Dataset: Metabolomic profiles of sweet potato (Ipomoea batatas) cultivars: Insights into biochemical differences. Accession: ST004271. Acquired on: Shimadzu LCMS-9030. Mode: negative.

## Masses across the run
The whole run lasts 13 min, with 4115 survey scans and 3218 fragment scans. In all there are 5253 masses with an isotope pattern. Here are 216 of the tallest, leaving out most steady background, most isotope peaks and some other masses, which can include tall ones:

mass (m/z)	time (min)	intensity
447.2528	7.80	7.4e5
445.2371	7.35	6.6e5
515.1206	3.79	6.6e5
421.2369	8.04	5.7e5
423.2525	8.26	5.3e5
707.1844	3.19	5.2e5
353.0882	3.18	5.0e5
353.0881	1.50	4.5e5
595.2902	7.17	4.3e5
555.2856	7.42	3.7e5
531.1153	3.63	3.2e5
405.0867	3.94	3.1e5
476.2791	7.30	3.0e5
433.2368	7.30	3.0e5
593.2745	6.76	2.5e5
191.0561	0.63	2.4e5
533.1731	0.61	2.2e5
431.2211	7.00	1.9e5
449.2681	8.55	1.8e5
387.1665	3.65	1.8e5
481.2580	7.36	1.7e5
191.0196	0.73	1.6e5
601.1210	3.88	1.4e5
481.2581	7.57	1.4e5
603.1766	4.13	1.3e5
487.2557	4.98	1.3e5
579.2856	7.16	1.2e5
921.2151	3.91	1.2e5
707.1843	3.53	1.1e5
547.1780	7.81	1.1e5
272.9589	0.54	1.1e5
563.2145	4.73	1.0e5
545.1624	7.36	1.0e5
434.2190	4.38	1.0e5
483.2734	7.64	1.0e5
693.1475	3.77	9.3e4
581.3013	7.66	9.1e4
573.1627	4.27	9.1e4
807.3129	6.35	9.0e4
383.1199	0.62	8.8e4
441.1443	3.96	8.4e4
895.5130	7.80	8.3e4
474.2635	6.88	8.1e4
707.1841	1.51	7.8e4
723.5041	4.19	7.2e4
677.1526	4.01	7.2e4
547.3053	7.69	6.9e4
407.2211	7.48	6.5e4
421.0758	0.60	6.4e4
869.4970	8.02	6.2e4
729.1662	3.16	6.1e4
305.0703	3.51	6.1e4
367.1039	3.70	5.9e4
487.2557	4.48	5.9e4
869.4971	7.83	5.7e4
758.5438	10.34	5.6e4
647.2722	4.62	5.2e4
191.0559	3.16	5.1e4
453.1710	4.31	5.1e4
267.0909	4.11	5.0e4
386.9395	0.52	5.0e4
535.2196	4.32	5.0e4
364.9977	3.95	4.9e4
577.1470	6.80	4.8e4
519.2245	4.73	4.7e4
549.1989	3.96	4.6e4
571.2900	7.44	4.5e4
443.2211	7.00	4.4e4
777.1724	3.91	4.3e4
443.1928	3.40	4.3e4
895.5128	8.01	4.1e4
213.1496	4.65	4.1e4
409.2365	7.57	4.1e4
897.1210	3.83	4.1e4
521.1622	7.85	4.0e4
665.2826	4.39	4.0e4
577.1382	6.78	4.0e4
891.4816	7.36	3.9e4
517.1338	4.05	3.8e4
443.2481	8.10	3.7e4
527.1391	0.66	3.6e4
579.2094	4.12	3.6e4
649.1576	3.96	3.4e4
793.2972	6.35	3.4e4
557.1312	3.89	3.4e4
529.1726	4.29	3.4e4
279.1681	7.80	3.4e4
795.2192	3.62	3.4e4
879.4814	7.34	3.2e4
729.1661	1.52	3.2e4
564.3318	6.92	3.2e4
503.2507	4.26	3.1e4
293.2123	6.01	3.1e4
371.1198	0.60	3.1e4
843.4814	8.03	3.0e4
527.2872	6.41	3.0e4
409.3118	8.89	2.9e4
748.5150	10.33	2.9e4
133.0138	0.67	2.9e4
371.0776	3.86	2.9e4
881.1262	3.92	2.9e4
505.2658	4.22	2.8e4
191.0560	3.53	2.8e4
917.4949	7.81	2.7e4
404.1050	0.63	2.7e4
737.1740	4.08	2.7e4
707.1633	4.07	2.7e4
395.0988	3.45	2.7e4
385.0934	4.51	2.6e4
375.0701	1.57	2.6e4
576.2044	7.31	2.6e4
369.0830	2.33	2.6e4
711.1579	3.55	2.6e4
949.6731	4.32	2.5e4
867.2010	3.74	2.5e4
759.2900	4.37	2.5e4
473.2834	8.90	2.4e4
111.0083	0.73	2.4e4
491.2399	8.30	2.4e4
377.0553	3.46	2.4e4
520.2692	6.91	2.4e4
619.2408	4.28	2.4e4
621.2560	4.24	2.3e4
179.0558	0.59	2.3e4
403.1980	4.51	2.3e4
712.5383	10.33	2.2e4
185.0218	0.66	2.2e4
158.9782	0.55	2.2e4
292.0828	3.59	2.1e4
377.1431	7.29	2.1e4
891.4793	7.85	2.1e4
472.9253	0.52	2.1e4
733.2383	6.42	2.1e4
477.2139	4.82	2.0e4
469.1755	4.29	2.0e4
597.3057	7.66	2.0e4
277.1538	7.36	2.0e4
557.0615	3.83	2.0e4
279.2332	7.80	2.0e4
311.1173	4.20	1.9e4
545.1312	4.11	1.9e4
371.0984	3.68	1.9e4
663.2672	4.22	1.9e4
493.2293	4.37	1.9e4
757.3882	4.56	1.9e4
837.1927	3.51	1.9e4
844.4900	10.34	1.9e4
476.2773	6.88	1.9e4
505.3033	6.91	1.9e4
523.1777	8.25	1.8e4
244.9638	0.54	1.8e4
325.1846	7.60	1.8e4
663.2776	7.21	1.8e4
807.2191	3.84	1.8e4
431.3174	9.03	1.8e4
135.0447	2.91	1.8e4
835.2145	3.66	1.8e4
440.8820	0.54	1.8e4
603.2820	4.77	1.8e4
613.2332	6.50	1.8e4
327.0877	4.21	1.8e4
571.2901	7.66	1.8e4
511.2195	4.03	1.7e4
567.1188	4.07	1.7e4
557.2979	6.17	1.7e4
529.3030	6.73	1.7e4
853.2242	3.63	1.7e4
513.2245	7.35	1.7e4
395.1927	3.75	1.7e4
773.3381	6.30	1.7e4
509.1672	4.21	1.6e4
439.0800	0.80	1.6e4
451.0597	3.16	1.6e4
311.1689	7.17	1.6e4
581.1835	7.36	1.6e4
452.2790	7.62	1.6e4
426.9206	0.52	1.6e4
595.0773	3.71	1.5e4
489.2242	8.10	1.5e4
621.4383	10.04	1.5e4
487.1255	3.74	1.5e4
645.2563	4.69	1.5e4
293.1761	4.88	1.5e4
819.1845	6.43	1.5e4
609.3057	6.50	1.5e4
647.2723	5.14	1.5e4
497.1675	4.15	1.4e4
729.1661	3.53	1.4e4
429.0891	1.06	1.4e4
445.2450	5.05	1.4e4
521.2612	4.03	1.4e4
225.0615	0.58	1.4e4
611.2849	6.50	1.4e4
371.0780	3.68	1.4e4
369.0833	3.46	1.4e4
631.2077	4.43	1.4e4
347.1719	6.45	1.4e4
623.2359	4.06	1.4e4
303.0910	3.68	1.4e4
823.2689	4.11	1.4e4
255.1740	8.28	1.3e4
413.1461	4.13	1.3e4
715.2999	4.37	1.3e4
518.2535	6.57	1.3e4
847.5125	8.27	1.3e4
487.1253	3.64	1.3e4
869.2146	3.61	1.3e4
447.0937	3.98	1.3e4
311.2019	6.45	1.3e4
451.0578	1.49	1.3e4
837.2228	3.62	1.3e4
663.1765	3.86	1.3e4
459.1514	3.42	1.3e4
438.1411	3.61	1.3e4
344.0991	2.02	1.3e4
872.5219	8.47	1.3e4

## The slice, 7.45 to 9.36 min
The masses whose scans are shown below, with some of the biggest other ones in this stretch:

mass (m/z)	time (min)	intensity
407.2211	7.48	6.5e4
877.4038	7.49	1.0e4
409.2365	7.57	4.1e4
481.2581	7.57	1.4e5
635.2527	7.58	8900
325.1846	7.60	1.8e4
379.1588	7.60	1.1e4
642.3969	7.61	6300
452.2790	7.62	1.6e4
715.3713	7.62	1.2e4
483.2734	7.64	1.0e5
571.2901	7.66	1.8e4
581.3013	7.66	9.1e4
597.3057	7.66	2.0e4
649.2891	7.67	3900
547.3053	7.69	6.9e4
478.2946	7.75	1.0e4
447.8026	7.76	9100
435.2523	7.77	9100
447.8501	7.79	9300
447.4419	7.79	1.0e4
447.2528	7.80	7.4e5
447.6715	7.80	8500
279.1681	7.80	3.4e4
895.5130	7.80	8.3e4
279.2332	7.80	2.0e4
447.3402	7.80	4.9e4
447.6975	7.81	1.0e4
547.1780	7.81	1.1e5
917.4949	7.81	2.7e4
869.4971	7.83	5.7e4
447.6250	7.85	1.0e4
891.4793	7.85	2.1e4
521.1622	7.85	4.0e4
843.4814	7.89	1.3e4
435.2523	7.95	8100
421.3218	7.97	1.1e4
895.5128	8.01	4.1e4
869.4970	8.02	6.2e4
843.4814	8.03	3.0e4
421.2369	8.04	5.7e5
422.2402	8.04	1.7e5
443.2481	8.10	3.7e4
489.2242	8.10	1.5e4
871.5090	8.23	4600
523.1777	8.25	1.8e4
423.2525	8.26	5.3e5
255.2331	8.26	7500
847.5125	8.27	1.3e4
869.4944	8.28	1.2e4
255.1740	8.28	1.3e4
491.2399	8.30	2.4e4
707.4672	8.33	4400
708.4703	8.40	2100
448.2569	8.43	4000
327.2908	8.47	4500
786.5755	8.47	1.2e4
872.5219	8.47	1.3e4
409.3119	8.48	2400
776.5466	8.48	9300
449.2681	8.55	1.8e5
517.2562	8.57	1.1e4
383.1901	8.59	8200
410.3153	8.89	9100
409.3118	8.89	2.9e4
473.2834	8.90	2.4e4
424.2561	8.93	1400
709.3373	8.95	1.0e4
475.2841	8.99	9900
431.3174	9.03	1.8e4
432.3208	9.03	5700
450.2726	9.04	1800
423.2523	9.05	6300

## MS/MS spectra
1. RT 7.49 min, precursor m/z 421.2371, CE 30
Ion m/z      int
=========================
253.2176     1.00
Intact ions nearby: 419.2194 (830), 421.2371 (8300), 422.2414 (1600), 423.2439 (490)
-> Ion C20H38O7P-, likely [M-H]- of C20H39O7P; structure open. (p = 0.90). Class: Glycerophospholipids. This scan alone may not settle the call.
Peaks: 253.2176: C16H29O2-
Ranked candidates for C20H39O7P [M-H]-: CCCCCCC=CCCCCCCCC(=O)OCC(O)COP(=O)(O)OC (in silico), p=16%; CCCCCCC=CCCCCCCCC(=O)OC(CO)COP(=O)(O)OC (in silico), p=3%; other, p=81%

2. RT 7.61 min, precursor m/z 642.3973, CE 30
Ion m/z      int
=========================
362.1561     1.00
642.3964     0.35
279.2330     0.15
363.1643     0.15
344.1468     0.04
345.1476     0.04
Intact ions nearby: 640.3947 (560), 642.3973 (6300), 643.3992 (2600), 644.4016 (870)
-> Candidate ion formulas, none certain: C32H56N3O10-, score 0.32; C30H61NO11P-, score 0.28.

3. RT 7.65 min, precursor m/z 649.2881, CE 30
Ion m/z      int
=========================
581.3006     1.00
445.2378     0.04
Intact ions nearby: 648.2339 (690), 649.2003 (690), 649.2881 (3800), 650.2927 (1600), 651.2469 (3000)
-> Tentatively the lipid SQMG 18:1 (C27H50O11S, [M-H+HCOONa]-). This ion alone may not settle the call. (p = 0.55).
Peaks: 581.3006: C27H49O11S- (loss of CHNaO2)

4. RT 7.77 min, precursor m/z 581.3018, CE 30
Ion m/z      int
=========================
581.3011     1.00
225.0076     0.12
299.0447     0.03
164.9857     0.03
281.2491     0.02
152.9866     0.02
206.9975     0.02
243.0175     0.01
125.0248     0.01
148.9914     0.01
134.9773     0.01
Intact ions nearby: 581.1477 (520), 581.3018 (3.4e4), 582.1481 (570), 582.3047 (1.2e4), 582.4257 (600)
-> Elutes with scan 3, and together they fit one molecule, C27H50O11S, as [M-H+HCOONa]- there and [M-H]- here. Tentatively the lipid SQMG 18:1 (C27H50O11S, [M-H]-). (p = 0.59).
Peaks: 125.0248: C6H5O3-; 148.9914: C4H5O4S-; 152.9866: C3H5O5S-; 164.9857: C4H5O5S-; 206.9975: C6H7O6S-; 225.0076: C6H9O7S-; 243.0175: C6H11O8S-; 281.2491: C18H33O2-; 299.0447: C9H15O9S-; 581.3011: C27H49O11S- precursor

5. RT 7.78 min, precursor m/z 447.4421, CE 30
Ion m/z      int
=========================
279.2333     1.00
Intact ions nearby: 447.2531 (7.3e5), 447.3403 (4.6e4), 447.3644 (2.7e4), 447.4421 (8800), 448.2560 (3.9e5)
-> Likely multiply charged ion. This ion alone may not settle the call. (p = 0.90) The spectrum may be mixed.

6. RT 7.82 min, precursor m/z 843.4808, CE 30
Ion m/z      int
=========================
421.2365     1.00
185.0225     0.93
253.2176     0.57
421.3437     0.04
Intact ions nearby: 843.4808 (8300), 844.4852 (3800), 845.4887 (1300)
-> Ion formula probably C40H77O14P2-. This ion alone may not settle the call. (p = 0.83).
Peaks: 185.0225: C4H10O6P-; 253.2176: C16H29O2-

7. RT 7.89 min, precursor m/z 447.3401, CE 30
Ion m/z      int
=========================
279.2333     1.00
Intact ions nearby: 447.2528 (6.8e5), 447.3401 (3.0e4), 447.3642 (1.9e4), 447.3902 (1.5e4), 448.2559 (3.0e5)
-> Candidate ion formulas, none certain: C28H48O2P-, score 0.18. The spectrum may be mixed.

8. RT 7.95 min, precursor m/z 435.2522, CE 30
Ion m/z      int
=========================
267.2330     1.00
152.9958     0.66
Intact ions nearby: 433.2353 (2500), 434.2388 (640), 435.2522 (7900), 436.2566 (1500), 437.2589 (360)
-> Likely the lipid LPA 18:1 (C21H41O7P, [M-H]-). (p = 0.84).
Peaks: 152.9958: C3H6O5P-; 267.2330: C17H31O2-

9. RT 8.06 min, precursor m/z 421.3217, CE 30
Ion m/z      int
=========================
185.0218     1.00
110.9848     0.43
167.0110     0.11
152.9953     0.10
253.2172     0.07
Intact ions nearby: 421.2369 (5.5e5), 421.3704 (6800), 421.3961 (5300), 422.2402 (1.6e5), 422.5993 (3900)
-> Likely multiply charged ion. This ion alone may not settle the call. (p = 0.90) The spectrum may be mixed.

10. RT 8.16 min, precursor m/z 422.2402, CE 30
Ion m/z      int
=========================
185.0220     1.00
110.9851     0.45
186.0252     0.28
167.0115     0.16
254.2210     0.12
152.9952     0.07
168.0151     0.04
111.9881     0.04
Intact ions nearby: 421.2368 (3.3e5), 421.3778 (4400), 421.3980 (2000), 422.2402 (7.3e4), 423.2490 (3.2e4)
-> Ion C20H38O7P-, likely [M-H]- of C20H39O7P; structure open. (p = 0.86) Class: Glycerophospholipids. What was isolated is the M+1 isotope of that ion.

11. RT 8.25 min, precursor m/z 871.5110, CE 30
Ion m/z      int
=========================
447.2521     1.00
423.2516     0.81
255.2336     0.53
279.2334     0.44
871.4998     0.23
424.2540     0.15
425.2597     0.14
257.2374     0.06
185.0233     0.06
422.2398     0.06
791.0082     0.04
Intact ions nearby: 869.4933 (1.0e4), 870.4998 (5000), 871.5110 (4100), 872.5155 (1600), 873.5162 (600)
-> Ion formula probably C42H81O14P2-. This ion alone may not settle the call. (p = 0.72).
Peaks: 255.2336: C16H31O2-; 279.2334: C18H31O2-; 871.4998: C42H81O14P2- precursor

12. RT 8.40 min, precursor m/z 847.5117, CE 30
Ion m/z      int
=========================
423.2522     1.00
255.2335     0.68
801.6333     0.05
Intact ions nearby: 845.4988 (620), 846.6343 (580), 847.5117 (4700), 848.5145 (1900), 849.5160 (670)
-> Ion formula C40H81O14P2-; adduct and structure open. (p = 0.95). Class: Glycerophospholipids. This ion alone may not settle the call.
Peaks: 255.2335: C16H31O2-

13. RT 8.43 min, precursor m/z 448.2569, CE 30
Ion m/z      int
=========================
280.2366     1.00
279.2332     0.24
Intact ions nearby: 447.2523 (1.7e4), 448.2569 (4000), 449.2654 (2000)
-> Ion formula probably C22H40O7P-. What was isolated is the M+1 isotope of that ion.

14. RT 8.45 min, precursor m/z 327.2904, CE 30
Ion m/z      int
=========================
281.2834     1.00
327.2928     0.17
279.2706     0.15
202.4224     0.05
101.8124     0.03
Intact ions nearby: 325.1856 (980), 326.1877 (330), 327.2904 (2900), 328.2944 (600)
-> Ion formula C20H39O3-; adduct and structure open. (p = 1.00).
Peaks: 281.2834: C19H37O- (loss of CH2O2); 327.2928: C20H39O3- precursor

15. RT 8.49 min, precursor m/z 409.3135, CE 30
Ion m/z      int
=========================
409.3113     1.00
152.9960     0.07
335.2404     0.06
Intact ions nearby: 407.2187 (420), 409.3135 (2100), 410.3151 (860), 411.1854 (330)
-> Ion formula C28H41O2-; adduct and structure open. This scan alone may not settle the call.

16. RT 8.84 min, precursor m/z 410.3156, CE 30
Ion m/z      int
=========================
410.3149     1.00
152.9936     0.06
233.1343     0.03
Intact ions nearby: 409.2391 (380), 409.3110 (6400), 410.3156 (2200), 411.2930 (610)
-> Ion formula probably C28H41O2-. What was isolated is the M+1 isotope of that ion.

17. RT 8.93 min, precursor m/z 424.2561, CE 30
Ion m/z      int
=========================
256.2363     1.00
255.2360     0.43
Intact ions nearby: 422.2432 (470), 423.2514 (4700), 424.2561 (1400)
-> Ion formula probably C20H40O7P-. What was isolated is the M+1 isotope of that ion.

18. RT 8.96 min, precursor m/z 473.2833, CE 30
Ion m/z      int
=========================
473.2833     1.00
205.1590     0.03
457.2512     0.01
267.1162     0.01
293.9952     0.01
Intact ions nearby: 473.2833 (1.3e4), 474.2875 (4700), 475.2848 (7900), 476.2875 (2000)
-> Ion formula probably C28H42O4P-. (p = 0.83).
Peaks: 205.1590: C14H21O-; 267.1162: C14H20O3P-; 457.2512: C27H38O4P- (loss of CH4); 473.2833: C28H42O4P- precursor

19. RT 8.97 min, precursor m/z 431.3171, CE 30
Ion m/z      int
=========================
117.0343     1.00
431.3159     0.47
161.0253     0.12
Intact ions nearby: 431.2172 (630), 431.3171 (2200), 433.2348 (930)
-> Ion C27H43O4-, likely [M-H]- of C27H44O4; structure open. (p = 0.99).
Peaks: 117.0343: C8H5O-; 431.3159: C27H43O4- precursor

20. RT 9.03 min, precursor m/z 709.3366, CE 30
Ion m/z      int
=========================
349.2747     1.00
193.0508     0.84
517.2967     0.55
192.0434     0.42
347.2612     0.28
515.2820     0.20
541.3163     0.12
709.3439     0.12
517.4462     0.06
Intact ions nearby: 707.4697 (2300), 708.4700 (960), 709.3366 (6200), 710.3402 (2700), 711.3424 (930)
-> Candidate ion formulas, none certain: C38H49N2O11-, score 0.10.

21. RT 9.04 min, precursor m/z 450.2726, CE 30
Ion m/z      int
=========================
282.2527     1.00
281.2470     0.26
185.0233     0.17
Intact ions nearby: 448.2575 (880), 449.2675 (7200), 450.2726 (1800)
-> Ion formula C22H42O7P-; adduct and structure open. What was isolated is the M+1 isotope of that ion.

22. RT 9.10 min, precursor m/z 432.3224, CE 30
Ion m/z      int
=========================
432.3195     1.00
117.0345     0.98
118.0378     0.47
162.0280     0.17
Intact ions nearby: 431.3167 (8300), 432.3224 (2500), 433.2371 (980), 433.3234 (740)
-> Ion C27H43O4-, likely [M-H]- of C27H44O4; structure open. What was isolated is the M+1 isotope of that ion. (p = 0.76)

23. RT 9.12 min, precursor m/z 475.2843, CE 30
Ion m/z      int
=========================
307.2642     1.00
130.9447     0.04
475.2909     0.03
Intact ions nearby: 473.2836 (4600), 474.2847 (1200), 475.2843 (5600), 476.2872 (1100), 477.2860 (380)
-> Ion C24H44O7P-, likely [M-H]- of C24H45O7P; structure open. This scan alone may not settle the call. (p = 0.78).
Peaks: 307.2642: C20H35O2-
Ranked candidates for C24H45O7P [M-H]-: CCCCCC=CCC=CCCCCCCCCCC(=O)OCC(O)COP(=O)(O)OC (in silico), p=10%; other, p=90%

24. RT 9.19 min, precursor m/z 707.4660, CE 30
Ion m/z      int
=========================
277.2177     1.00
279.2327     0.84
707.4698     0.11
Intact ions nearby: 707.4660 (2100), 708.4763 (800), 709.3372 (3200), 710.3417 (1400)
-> Ion C40H68O8P-, likely [M-H]- of C40H69O8P; structure open. (p = 0.99).
Peaks: 277.2177: C18H29O2-; 279.2327: C18H31O2-; 707.4698: C40H68O8P- precursor
Ranked candidates for C40H69O8P [M-H]-: CCCCCC=CCC=CCC=CCCCCC(=O)OCC(COP(=O)(O)OC)OC(=O)CCCCCCCC=CCC=CCCCCC (in silico), p=16%; other, p=84%

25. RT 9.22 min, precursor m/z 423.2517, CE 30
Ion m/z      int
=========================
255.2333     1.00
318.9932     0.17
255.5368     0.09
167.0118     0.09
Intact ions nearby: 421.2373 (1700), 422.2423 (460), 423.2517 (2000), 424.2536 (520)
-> Ion formula probably C20H40O7P-. (p = 0.87).
Peaks: 167.0118: C4H8O5P-; 255.2333: C16H31O2-
Ranked candidates for C20H41O7P [M-H]-: CCCCCCCCCCCCCCCC(=O)OCC(O)COP(=O)(O)OC, p=37%; (2-methoxy-3-phosphonooxypropyl) hexadecanoate, CCCCCCCCCCCCCCCC(=O)OCC(COP(=O)(O)O)OC, p=7%; (4-hexadecanoyloxy-4,4-dihydroxybutyl)phosphonic acid, CCCCCCCCCCCCCCCC(=O)OC(O)(O)CCCP(=O)(O)O, p=6%; other, p=50%

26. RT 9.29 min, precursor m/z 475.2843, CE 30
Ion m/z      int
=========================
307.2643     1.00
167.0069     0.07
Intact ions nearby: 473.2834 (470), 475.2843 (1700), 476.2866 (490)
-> Ion C24H44O7P-, likely [M-H]- of C24H45O7P; structure open. (p = 0.83).
Peaks: 307.2643: C20H35O2-
Ranked candidates for C24H45O7P [M-H]-: CCCCCC=CCC=CCCCCCCCCCC(=O)OCC(O)COP(=O)(O)OC (in silico), p=13%; other, p=87%

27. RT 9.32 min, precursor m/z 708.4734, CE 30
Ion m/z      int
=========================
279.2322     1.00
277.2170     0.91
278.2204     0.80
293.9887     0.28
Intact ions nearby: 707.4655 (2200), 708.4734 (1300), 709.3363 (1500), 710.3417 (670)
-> Ion C40H68O8P-, likely [M-H]- of C40H69O8P; structure open. What was isolated is the M+1 isotope of that ion. (p = 0.91)

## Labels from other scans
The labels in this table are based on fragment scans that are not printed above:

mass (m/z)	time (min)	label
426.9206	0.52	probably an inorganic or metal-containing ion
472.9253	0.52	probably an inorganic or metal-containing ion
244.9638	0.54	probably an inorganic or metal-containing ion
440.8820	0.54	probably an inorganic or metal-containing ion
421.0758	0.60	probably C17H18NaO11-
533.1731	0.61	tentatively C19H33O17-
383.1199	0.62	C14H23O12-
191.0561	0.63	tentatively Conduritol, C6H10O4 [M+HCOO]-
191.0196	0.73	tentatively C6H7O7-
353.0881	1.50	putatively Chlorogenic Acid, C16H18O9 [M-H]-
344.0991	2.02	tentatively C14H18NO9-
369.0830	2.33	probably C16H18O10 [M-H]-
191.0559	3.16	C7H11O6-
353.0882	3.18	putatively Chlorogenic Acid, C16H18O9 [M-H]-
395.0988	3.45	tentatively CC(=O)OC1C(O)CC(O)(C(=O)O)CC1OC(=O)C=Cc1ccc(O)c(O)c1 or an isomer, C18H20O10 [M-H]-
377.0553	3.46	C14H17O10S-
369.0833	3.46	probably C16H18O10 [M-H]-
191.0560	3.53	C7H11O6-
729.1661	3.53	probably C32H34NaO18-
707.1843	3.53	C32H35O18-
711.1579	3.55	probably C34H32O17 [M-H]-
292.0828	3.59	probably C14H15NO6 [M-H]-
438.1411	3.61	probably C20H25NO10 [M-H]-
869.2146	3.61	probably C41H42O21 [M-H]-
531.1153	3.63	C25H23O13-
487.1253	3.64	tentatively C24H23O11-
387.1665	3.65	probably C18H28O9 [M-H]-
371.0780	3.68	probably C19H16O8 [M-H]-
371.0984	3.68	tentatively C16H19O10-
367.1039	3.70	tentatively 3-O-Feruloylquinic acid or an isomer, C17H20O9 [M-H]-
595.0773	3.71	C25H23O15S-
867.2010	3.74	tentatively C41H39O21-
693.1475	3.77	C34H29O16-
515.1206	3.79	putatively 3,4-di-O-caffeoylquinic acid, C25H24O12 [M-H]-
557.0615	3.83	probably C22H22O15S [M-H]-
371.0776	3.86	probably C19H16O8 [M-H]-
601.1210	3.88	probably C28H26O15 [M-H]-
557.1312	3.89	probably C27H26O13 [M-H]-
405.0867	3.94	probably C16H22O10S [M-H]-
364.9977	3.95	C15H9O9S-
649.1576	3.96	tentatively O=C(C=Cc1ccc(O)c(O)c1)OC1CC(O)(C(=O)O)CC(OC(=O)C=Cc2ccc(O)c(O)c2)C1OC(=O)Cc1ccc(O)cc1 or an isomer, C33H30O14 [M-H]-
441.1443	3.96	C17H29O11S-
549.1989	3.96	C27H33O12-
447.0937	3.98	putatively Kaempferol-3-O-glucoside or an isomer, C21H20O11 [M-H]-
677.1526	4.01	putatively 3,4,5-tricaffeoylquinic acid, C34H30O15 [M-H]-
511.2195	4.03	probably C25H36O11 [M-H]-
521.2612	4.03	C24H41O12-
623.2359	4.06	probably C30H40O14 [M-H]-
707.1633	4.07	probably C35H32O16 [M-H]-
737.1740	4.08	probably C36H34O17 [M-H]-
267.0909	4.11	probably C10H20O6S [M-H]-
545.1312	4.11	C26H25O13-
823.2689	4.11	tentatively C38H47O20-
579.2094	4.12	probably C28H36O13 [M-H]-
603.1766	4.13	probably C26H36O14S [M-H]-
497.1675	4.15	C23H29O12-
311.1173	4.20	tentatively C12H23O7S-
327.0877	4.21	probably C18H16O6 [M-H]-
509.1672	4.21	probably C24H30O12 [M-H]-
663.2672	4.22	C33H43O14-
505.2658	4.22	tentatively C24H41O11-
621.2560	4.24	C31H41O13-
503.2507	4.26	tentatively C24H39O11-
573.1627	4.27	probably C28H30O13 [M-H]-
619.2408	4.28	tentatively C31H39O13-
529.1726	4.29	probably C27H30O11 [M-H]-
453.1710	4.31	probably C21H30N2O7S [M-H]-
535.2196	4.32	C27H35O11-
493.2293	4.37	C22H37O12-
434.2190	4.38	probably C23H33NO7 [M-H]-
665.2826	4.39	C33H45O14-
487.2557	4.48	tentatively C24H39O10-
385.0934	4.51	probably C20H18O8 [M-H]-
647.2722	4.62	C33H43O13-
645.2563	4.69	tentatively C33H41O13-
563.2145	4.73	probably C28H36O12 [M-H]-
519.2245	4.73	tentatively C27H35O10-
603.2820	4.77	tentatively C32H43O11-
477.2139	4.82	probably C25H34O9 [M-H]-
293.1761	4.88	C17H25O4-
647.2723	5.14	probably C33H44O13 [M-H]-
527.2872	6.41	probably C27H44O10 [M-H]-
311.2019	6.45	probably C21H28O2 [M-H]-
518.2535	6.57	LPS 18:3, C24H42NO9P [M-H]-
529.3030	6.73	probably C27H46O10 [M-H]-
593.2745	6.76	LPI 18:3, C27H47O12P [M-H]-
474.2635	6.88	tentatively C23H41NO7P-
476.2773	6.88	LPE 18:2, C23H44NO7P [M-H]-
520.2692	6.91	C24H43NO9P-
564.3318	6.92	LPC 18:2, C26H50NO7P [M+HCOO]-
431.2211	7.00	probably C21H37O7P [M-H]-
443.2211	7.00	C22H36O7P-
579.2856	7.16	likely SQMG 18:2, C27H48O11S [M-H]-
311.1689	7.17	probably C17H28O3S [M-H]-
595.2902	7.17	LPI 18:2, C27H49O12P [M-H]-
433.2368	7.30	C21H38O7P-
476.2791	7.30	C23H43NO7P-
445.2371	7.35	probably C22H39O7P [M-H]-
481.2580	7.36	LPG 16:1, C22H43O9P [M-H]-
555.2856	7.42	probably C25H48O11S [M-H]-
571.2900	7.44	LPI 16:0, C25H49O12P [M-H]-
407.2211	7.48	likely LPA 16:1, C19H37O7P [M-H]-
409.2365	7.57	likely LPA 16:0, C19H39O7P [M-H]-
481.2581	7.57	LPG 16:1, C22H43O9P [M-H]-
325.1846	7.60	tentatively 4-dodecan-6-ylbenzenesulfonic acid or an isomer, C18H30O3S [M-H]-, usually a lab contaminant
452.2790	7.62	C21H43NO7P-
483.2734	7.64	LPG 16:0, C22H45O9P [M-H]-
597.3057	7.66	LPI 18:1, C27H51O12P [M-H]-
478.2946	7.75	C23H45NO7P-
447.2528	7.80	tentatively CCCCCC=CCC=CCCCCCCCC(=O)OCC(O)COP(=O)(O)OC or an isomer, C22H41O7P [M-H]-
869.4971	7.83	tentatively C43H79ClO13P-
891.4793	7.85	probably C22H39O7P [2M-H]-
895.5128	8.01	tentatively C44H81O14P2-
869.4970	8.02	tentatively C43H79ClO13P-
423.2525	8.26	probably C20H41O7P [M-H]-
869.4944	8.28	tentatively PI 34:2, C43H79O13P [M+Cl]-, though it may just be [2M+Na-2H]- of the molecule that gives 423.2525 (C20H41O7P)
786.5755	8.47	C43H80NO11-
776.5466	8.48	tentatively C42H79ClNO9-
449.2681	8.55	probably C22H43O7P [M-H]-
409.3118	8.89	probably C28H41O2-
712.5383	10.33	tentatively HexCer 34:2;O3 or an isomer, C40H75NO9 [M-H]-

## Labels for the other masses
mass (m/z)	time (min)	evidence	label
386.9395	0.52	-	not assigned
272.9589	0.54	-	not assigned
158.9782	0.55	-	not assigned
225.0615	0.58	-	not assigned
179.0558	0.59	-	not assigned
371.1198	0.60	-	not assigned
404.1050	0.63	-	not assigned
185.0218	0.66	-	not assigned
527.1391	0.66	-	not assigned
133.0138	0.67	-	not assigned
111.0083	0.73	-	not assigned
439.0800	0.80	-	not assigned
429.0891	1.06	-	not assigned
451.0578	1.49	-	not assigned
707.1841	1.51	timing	probably [2M-H]- of the molecule that gives 353.0881 (putatively Chlorogenic Acid)
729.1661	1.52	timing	probably [2M+Na-2H]- of the molecule that gives 353.0881 (putatively Chlorogenic Acid)
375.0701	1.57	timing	probably [M+Na-2H]- of the molecule that gives 353.0881 (putatively Chlorogenic Acid)
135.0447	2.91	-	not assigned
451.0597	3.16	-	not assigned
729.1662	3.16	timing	probably [2M+Na-2H]- of the molecule that gives 353.0882 (putatively Chlorogenic Acid)
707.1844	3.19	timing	probably [2M-H]- of the molecule that gives 353.0882 (putatively Chlorogenic Acid)
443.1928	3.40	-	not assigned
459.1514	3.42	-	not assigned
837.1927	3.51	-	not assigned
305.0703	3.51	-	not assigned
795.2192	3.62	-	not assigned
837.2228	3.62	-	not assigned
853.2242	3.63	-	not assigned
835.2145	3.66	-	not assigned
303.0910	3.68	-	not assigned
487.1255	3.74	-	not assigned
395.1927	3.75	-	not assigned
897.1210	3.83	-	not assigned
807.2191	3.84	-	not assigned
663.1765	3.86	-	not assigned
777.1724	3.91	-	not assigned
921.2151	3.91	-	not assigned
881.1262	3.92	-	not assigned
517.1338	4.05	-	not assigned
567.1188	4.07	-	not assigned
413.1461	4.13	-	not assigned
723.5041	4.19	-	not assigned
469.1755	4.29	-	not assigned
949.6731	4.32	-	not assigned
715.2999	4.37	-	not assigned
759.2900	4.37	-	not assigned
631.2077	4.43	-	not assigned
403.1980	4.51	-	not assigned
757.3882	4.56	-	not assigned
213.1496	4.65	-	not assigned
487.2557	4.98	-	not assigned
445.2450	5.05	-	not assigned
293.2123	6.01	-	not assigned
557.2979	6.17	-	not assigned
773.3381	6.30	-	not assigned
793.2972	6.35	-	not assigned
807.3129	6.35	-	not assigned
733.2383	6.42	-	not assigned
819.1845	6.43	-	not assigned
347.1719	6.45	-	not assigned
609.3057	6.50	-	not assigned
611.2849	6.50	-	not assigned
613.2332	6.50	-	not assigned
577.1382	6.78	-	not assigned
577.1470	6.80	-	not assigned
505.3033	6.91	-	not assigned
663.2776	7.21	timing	probably [M-H+HCOONa]- of the molecule that gives 595.2902 (LPI 18:2)
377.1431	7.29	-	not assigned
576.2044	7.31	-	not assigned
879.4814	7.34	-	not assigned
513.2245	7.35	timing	probably [M-H+HCOONa]- of the molecule that gives 445.2371 (C22H39O7P)
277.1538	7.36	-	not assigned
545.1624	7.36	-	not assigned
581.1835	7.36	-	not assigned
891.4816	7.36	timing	probably [2M-H]- of the molecule that gives 445.2371 (C22H39O7P)
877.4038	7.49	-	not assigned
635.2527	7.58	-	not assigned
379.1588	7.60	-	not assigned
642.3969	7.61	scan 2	not assigned
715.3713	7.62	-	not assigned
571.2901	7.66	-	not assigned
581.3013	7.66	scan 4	tentatively SQMG 18:1, C27H50O11S [M-H]-
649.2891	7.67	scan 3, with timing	probably [M-H+HCOONa]- of the molecule that gives 581.3013 (tentatively SQMG 18:1)
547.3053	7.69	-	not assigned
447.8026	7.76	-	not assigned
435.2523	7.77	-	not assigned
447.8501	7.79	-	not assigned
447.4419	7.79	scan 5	probably a multiply charged ion
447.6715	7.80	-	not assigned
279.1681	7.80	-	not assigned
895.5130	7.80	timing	probably [2M-H]- of the molecule that gives 447.2528 (tentatively CCCCCC=CCC=CCCCCCCCC(=O)OCC(O)COP(=O)(O)OC or an isomer)
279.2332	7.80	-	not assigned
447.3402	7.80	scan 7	not assigned
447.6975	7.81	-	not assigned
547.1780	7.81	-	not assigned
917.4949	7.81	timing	probably [2M+Na-2H]- of the molecule that gives 447.2528 (tentatively CCCCCC=CCC=CCCCCCCCC(=O)OCC(O)COP(=O)(O)OC or an isomer)
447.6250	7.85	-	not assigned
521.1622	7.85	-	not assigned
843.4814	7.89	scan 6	tentatively C40H77O14P2-
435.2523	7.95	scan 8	likely LPA 18:1, C21H41O7P [M-H]-
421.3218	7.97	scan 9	probably a multiply charged ion
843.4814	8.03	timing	probably [2M-H]- of the molecule that gives 421.2369 (C20H39O7P)
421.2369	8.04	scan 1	probably C20H39O7P [M-H]-
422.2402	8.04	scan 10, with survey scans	probably an isotope peak of 421.2369
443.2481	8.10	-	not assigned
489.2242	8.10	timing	probably [M-H+HCOONa]- of the molecule that gives 421.2369 (C20H39O7P)
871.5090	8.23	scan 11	tentatively C42H81O14P2-
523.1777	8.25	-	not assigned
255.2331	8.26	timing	probably an in-source fragment of the molecule that gives 871.5090 (tentatively C42H81O14P2-)
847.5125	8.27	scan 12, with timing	probably [2M-H]- of the molecule that gives 423.2525 (C20H41O7P)
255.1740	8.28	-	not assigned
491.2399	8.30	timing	probably [M-H+HCOONa]- of the molecule that gives 423.2525 (C20H41O7P)
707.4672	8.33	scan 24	probably C40H69O8P [M-H]-
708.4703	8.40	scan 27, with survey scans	probably an isotope peak of 707.4672
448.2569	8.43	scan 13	perhaps an isotope peak of C22H40O7P-
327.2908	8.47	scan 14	C20H39O3-
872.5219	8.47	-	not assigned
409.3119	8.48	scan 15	probably C28H41O2-
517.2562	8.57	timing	probably [M-H+HCOONa]- of the molecule that gives 449.2681 (C22H43O7P)
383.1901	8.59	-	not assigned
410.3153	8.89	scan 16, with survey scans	probably an isotope peak of 409.3118
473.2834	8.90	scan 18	tentatively C28H42O4P-
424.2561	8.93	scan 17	perhaps an isotope peak of C20H40O7P-
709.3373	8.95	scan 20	not assigned
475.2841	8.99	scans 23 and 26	probably C24H45O7P [M-H]-
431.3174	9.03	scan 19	probably C27H44O4 [M-H]-
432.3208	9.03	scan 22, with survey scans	probably an isotope peak of 431.3174
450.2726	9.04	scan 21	perhaps an isotope peak of C22H42O7P-
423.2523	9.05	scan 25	tentatively C20H40O7P-
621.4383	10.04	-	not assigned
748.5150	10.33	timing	probably [M+Cl]- of the molecule that gives 712.5383 (tentatively HexCer 34:2;O3 or an isomer)
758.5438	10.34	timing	probably [M+HCOO]- of the molecule that gives 712.5383 (tentatively HexCer 34:2;O3 or an isomer)
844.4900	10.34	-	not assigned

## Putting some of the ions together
- At 1.50 min, 4 masses probably come from one molecule, putatively Chlorogenic Acid (C16H18O9): 353.0881 [M-H]-, 375.0701 [M+Na-2H]-, 707.1841 [2M-H]- and 729.1661 [2M+Na-2H]-.
- At 3.18 min, 3 masses probably come from one molecule, putatively Chlorogenic Acid (C16H18O9): 353.0882 [M-H]-, 707.1844 [2M-H]- and 729.1662 [2M+Na-2H]-.
- At 7.17 min, 2 masses probably come from one molecule, LPI 18:2 (C27H49O12P): 595.2902 [M-H]- and 663.2776 [M-H+HCOONa]-.
- At 7.35 min, 3 masses probably come from one molecule, C22H39O7P: 445.2371 [M-H]-, 513.2245 [M-H+HCOONa]- and 891.4816 [2M-H]-.
- At 7.66 min, 2 masses probably come from one molecule, tentatively SQMG 18:1 (C27H50O11S): 581.3013 [M-H]- and 649.2891 [M-H+HCOONa]-.
- At 7.80 min, 3 masses probably come from one molecule, tentatively CCCCCC=CCC=CCCCCCCCC(=O)OCC(O)COP(=O)(O)OC or an isomer (C22H41O7P): 447.2528 [M-H]-, 895.5130 [2M-H]- and 917.4949 [2M+Na-2H]-.
- At 8.04 min, 3 masses probably come from one molecule, C20H39O7P: 421.2369 [M-H]-, 489.2242 [M-H+HCOONa]- and 843.4814 [2M-H]-.
- At 8.26 min, 3 masses probably come from one molecule, C20H41O7P: 423.2525 [M-H]-, 491.2399 [M-H+HCOONa]- and 847.5125 [2M-H]-.
- At 8.55 min, 2 masses probably come from one molecule, C22H43O7P: 449.2681 [M-H]- and 517.2562 [M-H+HCOONa]-.
- At 10.33 min, 3 masses probably come from one molecule, tentatively HexCer 34:2;O3 or an isomer (C40H75NO9): 712.5383 [M-H]-, 758.5438 [M+HCOO]- and 748.5150 [M+Cl]-.